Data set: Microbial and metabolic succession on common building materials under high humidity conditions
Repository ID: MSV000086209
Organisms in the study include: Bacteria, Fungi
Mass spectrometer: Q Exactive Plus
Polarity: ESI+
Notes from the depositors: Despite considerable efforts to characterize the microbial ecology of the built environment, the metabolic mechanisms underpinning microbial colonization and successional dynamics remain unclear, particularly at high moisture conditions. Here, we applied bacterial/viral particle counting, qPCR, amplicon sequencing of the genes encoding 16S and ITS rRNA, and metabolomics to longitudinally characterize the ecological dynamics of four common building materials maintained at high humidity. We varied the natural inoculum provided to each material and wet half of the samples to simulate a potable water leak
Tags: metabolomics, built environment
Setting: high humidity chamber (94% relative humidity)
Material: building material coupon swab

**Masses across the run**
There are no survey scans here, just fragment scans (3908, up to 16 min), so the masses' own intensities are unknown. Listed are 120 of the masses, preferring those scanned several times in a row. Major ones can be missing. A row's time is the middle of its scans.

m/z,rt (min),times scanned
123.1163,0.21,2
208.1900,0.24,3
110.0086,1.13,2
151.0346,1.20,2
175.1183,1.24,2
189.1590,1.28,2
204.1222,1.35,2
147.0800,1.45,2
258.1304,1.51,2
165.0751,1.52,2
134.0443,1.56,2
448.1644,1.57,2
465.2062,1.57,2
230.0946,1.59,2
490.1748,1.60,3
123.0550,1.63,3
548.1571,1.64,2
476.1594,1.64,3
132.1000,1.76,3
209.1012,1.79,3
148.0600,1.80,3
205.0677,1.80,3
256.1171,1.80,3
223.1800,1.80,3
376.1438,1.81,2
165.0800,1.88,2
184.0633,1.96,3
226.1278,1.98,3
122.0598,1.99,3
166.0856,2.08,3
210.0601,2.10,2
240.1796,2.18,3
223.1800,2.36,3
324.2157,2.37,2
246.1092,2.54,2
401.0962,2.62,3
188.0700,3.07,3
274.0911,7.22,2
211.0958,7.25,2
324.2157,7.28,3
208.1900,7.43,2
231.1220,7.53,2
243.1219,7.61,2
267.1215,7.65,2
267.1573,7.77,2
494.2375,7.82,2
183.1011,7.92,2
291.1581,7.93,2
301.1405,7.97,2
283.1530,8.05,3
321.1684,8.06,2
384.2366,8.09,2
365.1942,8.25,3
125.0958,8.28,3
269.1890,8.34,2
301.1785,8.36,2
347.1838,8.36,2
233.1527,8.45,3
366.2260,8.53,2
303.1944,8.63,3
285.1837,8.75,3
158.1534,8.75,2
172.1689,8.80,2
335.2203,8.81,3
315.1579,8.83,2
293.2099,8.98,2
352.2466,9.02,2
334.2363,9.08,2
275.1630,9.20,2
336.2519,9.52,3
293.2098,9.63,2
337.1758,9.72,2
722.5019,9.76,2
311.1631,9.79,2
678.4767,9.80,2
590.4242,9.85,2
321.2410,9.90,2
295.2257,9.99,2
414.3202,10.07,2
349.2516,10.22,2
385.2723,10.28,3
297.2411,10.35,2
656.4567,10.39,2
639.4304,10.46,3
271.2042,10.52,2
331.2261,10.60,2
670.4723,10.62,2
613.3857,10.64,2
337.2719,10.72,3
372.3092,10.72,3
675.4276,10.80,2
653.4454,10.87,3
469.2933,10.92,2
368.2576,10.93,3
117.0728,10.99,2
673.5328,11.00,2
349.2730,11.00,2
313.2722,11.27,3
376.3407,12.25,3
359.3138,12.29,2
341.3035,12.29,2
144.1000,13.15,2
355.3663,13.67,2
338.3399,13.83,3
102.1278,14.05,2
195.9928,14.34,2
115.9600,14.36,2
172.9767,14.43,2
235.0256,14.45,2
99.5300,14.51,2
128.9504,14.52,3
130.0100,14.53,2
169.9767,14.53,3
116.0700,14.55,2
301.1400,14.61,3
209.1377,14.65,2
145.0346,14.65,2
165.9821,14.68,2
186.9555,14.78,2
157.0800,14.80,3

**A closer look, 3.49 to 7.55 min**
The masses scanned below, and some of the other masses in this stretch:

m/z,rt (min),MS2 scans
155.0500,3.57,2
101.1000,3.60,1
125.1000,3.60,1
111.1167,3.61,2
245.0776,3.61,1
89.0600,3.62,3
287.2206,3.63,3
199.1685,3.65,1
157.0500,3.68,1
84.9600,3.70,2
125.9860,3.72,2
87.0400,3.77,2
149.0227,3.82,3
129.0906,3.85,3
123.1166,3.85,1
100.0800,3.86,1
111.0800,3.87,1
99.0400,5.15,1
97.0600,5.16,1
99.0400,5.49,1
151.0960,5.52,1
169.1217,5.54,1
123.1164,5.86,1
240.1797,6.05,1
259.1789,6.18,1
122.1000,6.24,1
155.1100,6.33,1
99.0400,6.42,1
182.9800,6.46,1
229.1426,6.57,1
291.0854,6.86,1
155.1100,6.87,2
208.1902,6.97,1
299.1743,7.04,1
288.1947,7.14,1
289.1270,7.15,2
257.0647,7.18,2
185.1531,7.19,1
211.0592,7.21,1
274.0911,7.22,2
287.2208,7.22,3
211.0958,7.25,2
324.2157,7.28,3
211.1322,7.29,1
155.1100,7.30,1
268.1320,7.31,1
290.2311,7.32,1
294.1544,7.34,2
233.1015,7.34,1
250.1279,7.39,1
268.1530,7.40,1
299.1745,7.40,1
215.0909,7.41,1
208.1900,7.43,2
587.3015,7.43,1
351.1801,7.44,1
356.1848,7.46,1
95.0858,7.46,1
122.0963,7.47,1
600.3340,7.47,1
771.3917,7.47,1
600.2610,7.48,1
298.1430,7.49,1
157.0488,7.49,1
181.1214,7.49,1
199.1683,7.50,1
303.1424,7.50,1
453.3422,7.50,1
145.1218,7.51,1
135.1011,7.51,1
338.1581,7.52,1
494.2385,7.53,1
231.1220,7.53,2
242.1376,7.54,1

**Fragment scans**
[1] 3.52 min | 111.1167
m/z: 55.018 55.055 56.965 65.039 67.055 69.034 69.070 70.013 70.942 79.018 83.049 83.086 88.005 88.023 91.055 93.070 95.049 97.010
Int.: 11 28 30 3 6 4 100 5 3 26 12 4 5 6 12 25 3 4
The ion is C8H15+.

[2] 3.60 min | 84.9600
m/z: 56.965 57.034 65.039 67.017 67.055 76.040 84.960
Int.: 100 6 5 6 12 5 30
Mass differences fit CO to 56.965. No formula scored well. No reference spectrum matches.

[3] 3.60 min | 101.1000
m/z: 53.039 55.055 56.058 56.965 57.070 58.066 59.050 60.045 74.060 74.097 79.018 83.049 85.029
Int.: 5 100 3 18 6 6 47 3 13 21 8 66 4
No formula scored well. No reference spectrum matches.

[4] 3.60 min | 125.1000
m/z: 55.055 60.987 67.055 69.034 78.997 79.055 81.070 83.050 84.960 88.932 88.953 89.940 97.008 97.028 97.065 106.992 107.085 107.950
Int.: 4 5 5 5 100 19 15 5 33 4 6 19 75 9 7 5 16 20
No formula scored well. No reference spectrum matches.

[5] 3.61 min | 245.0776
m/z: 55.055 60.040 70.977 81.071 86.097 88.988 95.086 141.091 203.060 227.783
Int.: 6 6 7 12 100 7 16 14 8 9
Low-mass fragments fit 95.086 C7H11+, 86.097 C5H12N+, 81.071 C6H9+, 55.055 C4H7+. No formula scored well. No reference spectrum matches.

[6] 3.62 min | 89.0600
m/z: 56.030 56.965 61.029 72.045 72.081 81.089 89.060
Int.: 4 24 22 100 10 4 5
Mass differences fit C2H4 to 61.029. Low-mass fragments fit 61.029 C2H5O2+. No formula scored well. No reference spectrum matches.

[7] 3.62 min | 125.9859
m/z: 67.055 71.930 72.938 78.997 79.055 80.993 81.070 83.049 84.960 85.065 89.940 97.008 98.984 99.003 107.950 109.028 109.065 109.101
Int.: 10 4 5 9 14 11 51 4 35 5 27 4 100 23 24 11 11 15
No formula scored well. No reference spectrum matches.

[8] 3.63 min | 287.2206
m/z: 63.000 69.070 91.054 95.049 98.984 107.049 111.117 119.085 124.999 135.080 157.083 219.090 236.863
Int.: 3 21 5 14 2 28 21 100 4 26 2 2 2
[M+H]+ of C16H30O4, probably 2,2,4-Trimethyl-1,3-pentadienol diisobutyrate, CC(C)C(=O)OCC(C)(C)C(OC(=O)C(C)C)C(C)C.
Candidates for C16H30O4 [M+H]+, with the chance of each: 0.81 2,2,4-Trimethyl-1,3-pentadienol diisobutyrate, CC(C)C(=O)OCC(C)(C)C(OC(=O)C(C)C)C(C)C | 0.19 none of these

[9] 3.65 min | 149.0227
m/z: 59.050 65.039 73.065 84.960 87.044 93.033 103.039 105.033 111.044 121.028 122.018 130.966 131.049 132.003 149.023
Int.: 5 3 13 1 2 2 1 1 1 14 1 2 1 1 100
Mass differences fit CO to 121.028. The ion is C8H5O3+. A better scan would help confirm this.

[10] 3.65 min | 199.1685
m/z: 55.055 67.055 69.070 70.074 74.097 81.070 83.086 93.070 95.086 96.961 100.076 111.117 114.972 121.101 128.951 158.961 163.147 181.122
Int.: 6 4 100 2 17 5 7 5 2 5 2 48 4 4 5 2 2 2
The ion is C12H23O2+.

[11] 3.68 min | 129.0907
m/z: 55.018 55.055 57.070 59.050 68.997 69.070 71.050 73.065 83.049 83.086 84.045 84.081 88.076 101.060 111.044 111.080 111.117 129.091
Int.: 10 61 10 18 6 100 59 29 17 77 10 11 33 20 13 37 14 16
Mass differences fit H2O to 111.080, C2H4 to 101.060, CH2O2 to 83.086, C2H4O2 to 69.070. Low-mass fragments fit 111.080 C7H11O+, 83.086 C6H11+, 71.050 C4H7O+, 69.070 C5H9+, 55.055 C4H7+. No formula scored well. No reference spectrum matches.

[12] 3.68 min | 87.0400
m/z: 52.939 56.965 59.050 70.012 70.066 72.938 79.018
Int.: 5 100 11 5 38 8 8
No formula scored well. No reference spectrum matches.

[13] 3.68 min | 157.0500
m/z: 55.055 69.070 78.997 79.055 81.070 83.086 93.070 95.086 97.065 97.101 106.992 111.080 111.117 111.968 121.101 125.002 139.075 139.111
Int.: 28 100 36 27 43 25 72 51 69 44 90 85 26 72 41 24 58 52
Low-mass fragments fit 97.065 C6H9O+, 81.070 C6H9+, 79.055 C6H7+, 69.070 C5H9+, 55.055 C4H7+. No formula scored well. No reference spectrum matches.

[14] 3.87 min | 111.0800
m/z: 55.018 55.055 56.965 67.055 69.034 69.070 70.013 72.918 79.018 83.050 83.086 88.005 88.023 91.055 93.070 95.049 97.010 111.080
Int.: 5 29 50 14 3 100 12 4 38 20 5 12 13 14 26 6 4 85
The ion is C7H11O+.

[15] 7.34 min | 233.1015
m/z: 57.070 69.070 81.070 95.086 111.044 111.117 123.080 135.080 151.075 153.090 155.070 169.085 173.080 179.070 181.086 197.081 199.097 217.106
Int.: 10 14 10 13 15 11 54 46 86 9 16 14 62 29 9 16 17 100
Mass differences fit 2 H2O to 197.081, 3 H2O to 179.070, C2H4O2 to 173.080, CH2O2 + H2O to 169.085. C10H17O6+; most likely C10H16O6 as [M+H]+. No structure assigned.

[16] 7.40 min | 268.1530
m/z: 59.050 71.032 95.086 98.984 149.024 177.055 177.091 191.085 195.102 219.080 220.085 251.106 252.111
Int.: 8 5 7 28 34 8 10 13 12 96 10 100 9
Best ion formula, uncertain: C14H22NO4+. Another ion of the same compound would help confirm this. Much of the strong signal is not assigned to this ion.

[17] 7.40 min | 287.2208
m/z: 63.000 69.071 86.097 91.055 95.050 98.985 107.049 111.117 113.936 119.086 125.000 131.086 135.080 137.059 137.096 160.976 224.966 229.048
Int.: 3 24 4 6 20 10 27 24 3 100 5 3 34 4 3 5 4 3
[M+H]+ of C16H30O4, probably 2,2,4-Trimethyl-1,3-pentadienol diisobutyrate, CC(C)C(=O)OCC(C)(C)C(OC(=O)C(C)C)C(C)C.
Candidates for C16H30O4 [M+H]+, with the chance of each: 0.80 2,2,4-Trimethyl-1,3-pentadienol diisobutyrate, CC(C)C(=O)OCC(C)(C)C(OC(=O)C(C)C)C(C)C | 0.20 none of these

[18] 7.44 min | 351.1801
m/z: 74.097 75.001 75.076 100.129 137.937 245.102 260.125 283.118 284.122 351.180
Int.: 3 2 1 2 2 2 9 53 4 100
Mass differences fit C5H8 to 283.118. Best ion formula, uncertain: C20H23N4O2+.
Candidates for C20H22N4O2 [M+H]+, with the chance of each: 0.12 CNc1nc(C)c2cc(-c3cccc(O)c3)c(=O)n(C3CCCC3)c2n1 | 0.88 none of these

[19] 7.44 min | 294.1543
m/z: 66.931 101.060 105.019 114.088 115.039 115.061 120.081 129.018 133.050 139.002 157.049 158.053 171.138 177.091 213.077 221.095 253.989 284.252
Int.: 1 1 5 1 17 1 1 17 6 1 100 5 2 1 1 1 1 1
[M+NH4]+ of C12H20O7, probably Triethyl citrate, CCOC(=O)CC(O)(CC(=O)OCC)C(=O)OCC.
Candidates for C12H20O7 [M+NH4]+, with the chance of each: 0.88 Triethyl citrate, CCOC(=O)CC(O)(CC(=O)OCC)C(=O)OCC | 0.12 none of these

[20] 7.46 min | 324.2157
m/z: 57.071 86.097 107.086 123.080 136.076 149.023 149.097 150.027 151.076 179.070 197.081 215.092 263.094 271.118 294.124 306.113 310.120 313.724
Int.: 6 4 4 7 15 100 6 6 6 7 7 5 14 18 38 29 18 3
C18H30NO4+; most likely C18H26O4 as [M+NH4]+. No structure assigned. Much of the strong signal is not assigned to this ion.

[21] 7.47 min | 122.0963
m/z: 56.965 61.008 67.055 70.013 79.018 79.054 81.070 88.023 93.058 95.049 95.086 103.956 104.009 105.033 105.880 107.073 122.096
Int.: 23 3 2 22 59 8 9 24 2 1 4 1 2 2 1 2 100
The ion is C8H12N+. A better scan would help confirm this. Much of the strong signal is not assigned to this ion.

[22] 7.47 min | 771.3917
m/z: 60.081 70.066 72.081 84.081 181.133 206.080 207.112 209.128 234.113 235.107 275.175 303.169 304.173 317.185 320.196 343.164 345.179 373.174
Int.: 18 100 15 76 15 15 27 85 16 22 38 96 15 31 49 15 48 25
Low-mass fragments fit 84.081 C5H10N+, 72.081 C4H10N+, 70.066 C4H8N+, 60.081 C3H10N+. No formula scored well. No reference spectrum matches.

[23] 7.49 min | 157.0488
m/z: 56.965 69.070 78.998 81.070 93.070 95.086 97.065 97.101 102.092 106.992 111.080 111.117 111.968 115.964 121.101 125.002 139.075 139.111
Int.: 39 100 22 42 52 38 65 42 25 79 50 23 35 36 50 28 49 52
The ion is C7H9O4+. A better scan would help confirm this. Much of the strong signal is not assigned to this ion.

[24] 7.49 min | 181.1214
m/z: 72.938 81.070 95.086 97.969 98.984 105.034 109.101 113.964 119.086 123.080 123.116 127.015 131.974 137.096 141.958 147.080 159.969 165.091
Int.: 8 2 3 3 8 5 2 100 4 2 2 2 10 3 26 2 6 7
The ion is C11H17O2+. A better scan would help confirm this. Much of the strong signal is not assigned to this ion.

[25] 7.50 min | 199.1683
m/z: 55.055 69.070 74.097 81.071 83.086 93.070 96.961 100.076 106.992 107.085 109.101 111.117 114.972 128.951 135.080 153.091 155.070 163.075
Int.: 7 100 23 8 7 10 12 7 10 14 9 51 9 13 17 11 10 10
C12H23O2+; most likely C12H22O2 as [M+H]+. No structure assigned. A better scan would help confirm this.

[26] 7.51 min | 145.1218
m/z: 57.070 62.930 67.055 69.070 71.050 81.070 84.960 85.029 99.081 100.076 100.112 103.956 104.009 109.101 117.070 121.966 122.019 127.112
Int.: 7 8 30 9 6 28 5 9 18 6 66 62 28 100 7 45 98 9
Mass differences fit 2 H2O to 109.101, C2H6O to 99.081. C8H17O2+; most likely C8H16O2 as [M+H]+. No structure assigned. Much of the strong signal is not assigned to this ion.

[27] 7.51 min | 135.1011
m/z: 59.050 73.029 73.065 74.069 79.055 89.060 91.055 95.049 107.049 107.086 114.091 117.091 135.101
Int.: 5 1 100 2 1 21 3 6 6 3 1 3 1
Mass differences fit C2H6O to 89.060. [M+H]+ of C6H14O3, probably 2-(2-Ethoxyethoxy)ethanol, CCOCCOCCO.
Candidates for C6H14O3 [M+H]+, with the chance of each: 0.80 2-(2-Ethoxyethoxy)ethanol, CCOCCOCCO | 0.20 none of these

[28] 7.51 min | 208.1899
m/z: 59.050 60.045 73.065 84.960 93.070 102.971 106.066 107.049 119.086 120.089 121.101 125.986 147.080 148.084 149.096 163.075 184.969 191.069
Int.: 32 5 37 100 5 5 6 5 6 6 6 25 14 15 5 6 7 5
Best ion formula, uncertain: C10H26NO3+. A better scan would help confirm this. Much of the strong signal is not assigned to this ion.

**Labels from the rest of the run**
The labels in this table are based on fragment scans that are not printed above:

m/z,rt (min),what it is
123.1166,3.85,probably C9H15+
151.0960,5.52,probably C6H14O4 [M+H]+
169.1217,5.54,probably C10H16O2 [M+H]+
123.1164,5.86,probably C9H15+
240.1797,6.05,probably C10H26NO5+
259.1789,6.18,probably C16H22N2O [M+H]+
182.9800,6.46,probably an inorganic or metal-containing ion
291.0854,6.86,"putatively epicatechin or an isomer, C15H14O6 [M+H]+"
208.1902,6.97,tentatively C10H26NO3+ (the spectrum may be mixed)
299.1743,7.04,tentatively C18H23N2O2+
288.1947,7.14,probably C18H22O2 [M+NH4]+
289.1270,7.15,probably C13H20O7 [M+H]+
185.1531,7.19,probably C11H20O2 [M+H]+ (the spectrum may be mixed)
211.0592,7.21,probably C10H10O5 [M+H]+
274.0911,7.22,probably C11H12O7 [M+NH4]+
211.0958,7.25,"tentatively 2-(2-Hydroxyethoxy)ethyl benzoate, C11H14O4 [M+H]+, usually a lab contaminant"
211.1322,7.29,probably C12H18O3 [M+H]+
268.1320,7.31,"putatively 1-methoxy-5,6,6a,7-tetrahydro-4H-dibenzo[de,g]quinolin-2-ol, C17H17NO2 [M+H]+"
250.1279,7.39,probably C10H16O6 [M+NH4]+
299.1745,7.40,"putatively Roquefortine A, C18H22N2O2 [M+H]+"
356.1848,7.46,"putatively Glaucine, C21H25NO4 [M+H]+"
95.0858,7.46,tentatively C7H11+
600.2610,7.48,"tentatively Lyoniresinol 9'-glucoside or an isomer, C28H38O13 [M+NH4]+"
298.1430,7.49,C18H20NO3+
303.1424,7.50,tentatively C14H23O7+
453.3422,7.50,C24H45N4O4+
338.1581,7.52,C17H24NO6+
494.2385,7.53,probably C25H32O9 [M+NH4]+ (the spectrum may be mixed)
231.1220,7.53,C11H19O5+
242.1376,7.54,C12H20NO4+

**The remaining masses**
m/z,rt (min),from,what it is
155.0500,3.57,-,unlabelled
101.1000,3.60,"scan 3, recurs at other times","unlabelled (perhaps background, or a peak's tail)"
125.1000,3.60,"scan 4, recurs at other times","unlabelled (perhaps background, or a peak's tail)"
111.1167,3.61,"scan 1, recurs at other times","C8H15+ (perhaps background, or a peak's tail)"
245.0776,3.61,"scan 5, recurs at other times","unlabelled (perhaps background, or a peak's tail)"
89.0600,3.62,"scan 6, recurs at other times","unlabelled (perhaps background, or a peak's tail)"
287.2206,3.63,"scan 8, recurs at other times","likely 2,2,4-Trimethyl-1,3-pentadienol diisobutyrate, C16H30O4 [M+H]+, usually a lab contaminant (perhaps background, or a peak's tail)"
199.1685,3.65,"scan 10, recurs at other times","C12H23O2+ (perhaps background, or a peak's tail)"
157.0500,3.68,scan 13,unlabelled
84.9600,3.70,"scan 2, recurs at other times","unlabelled (perhaps background, or a peak's tail)"
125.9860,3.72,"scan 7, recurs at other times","unlabelled (perhaps background, or a peak's tail)"
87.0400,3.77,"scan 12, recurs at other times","unlabelled (perhaps background, or a peak's tail)"
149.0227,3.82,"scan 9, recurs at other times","probably C8H5O3+ (perhaps background, or a peak's tail)"
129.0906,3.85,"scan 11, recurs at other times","unlabelled (perhaps background, or a peak's tail)"
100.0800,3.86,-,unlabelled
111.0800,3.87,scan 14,C7H11O+
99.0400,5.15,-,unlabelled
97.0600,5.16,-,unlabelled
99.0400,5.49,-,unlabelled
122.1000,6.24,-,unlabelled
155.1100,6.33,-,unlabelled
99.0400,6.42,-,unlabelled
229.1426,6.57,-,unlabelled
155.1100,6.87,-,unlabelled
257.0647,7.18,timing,probably [M+H]+ of the molecule that gives 274.0911 (C11H12O7)
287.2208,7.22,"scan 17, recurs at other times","likely 2,2,4-Trimethyl-1,3-pentadienol diisobutyrate, C16H30O4 [M+H]+, usually a lab contaminant (perhaps background, or a peak's tail)"
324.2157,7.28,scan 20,probably C18H26O4 [M+NH4]+ (the spectrum may be mixed)
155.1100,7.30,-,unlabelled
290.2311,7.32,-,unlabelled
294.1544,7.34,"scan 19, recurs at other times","likely Triethyl citrate, C12H20O7 [M+NH4]+, usually a lab contaminant (perhaps background, or a peak's tail)"
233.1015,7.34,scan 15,probably C10H16O6 [M+H]+
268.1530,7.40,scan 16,tentatively C14H22NO4+ (the spectrum may be mixed)
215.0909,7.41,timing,probably [M+H-H2O]+ of the molecule that gives 250.1279 (C10H16O6)
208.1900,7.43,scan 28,tentatively C10H26NO3+ (the spectrum may be mixed)
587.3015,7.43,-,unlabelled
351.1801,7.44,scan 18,tentatively C20H23N4O2+
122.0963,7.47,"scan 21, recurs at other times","probably C8H12N+ (the spectrum may be mixed) (perhaps background, or a peak's tail)"
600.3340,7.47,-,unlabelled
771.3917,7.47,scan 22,unlabelled
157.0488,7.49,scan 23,probably C7H9O4+ (the spectrum may be mixed)
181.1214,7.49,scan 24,probably C11H17O2+ (the spectrum may be mixed)
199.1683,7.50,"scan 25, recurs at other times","probably C12H22O2 [M+H]+ (perhaps background, or a peak's tail)"
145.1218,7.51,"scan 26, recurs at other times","probably C8H16O2 [M+H]+ (the spectrum may be mixed) (perhaps background, or a peak's tail)"
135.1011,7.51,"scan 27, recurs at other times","likely 2-(2-Ethoxyethoxy)ethanol, C6H14O3 [M+H]+, usually a lab contaminant (perhaps background, or a peak's tail)"

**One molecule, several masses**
- At 7.22 min, 2 masses probably come from one molecule, C11H12O7: 274.0911 [M+NH4]+ and 257.0647 [M+H]+.
- At 7.39 min, 2 masses probably come from one molecule, C10H16O6: 250.1279 [M+NH4]+ and 215.0909 [M+H-H2O]+.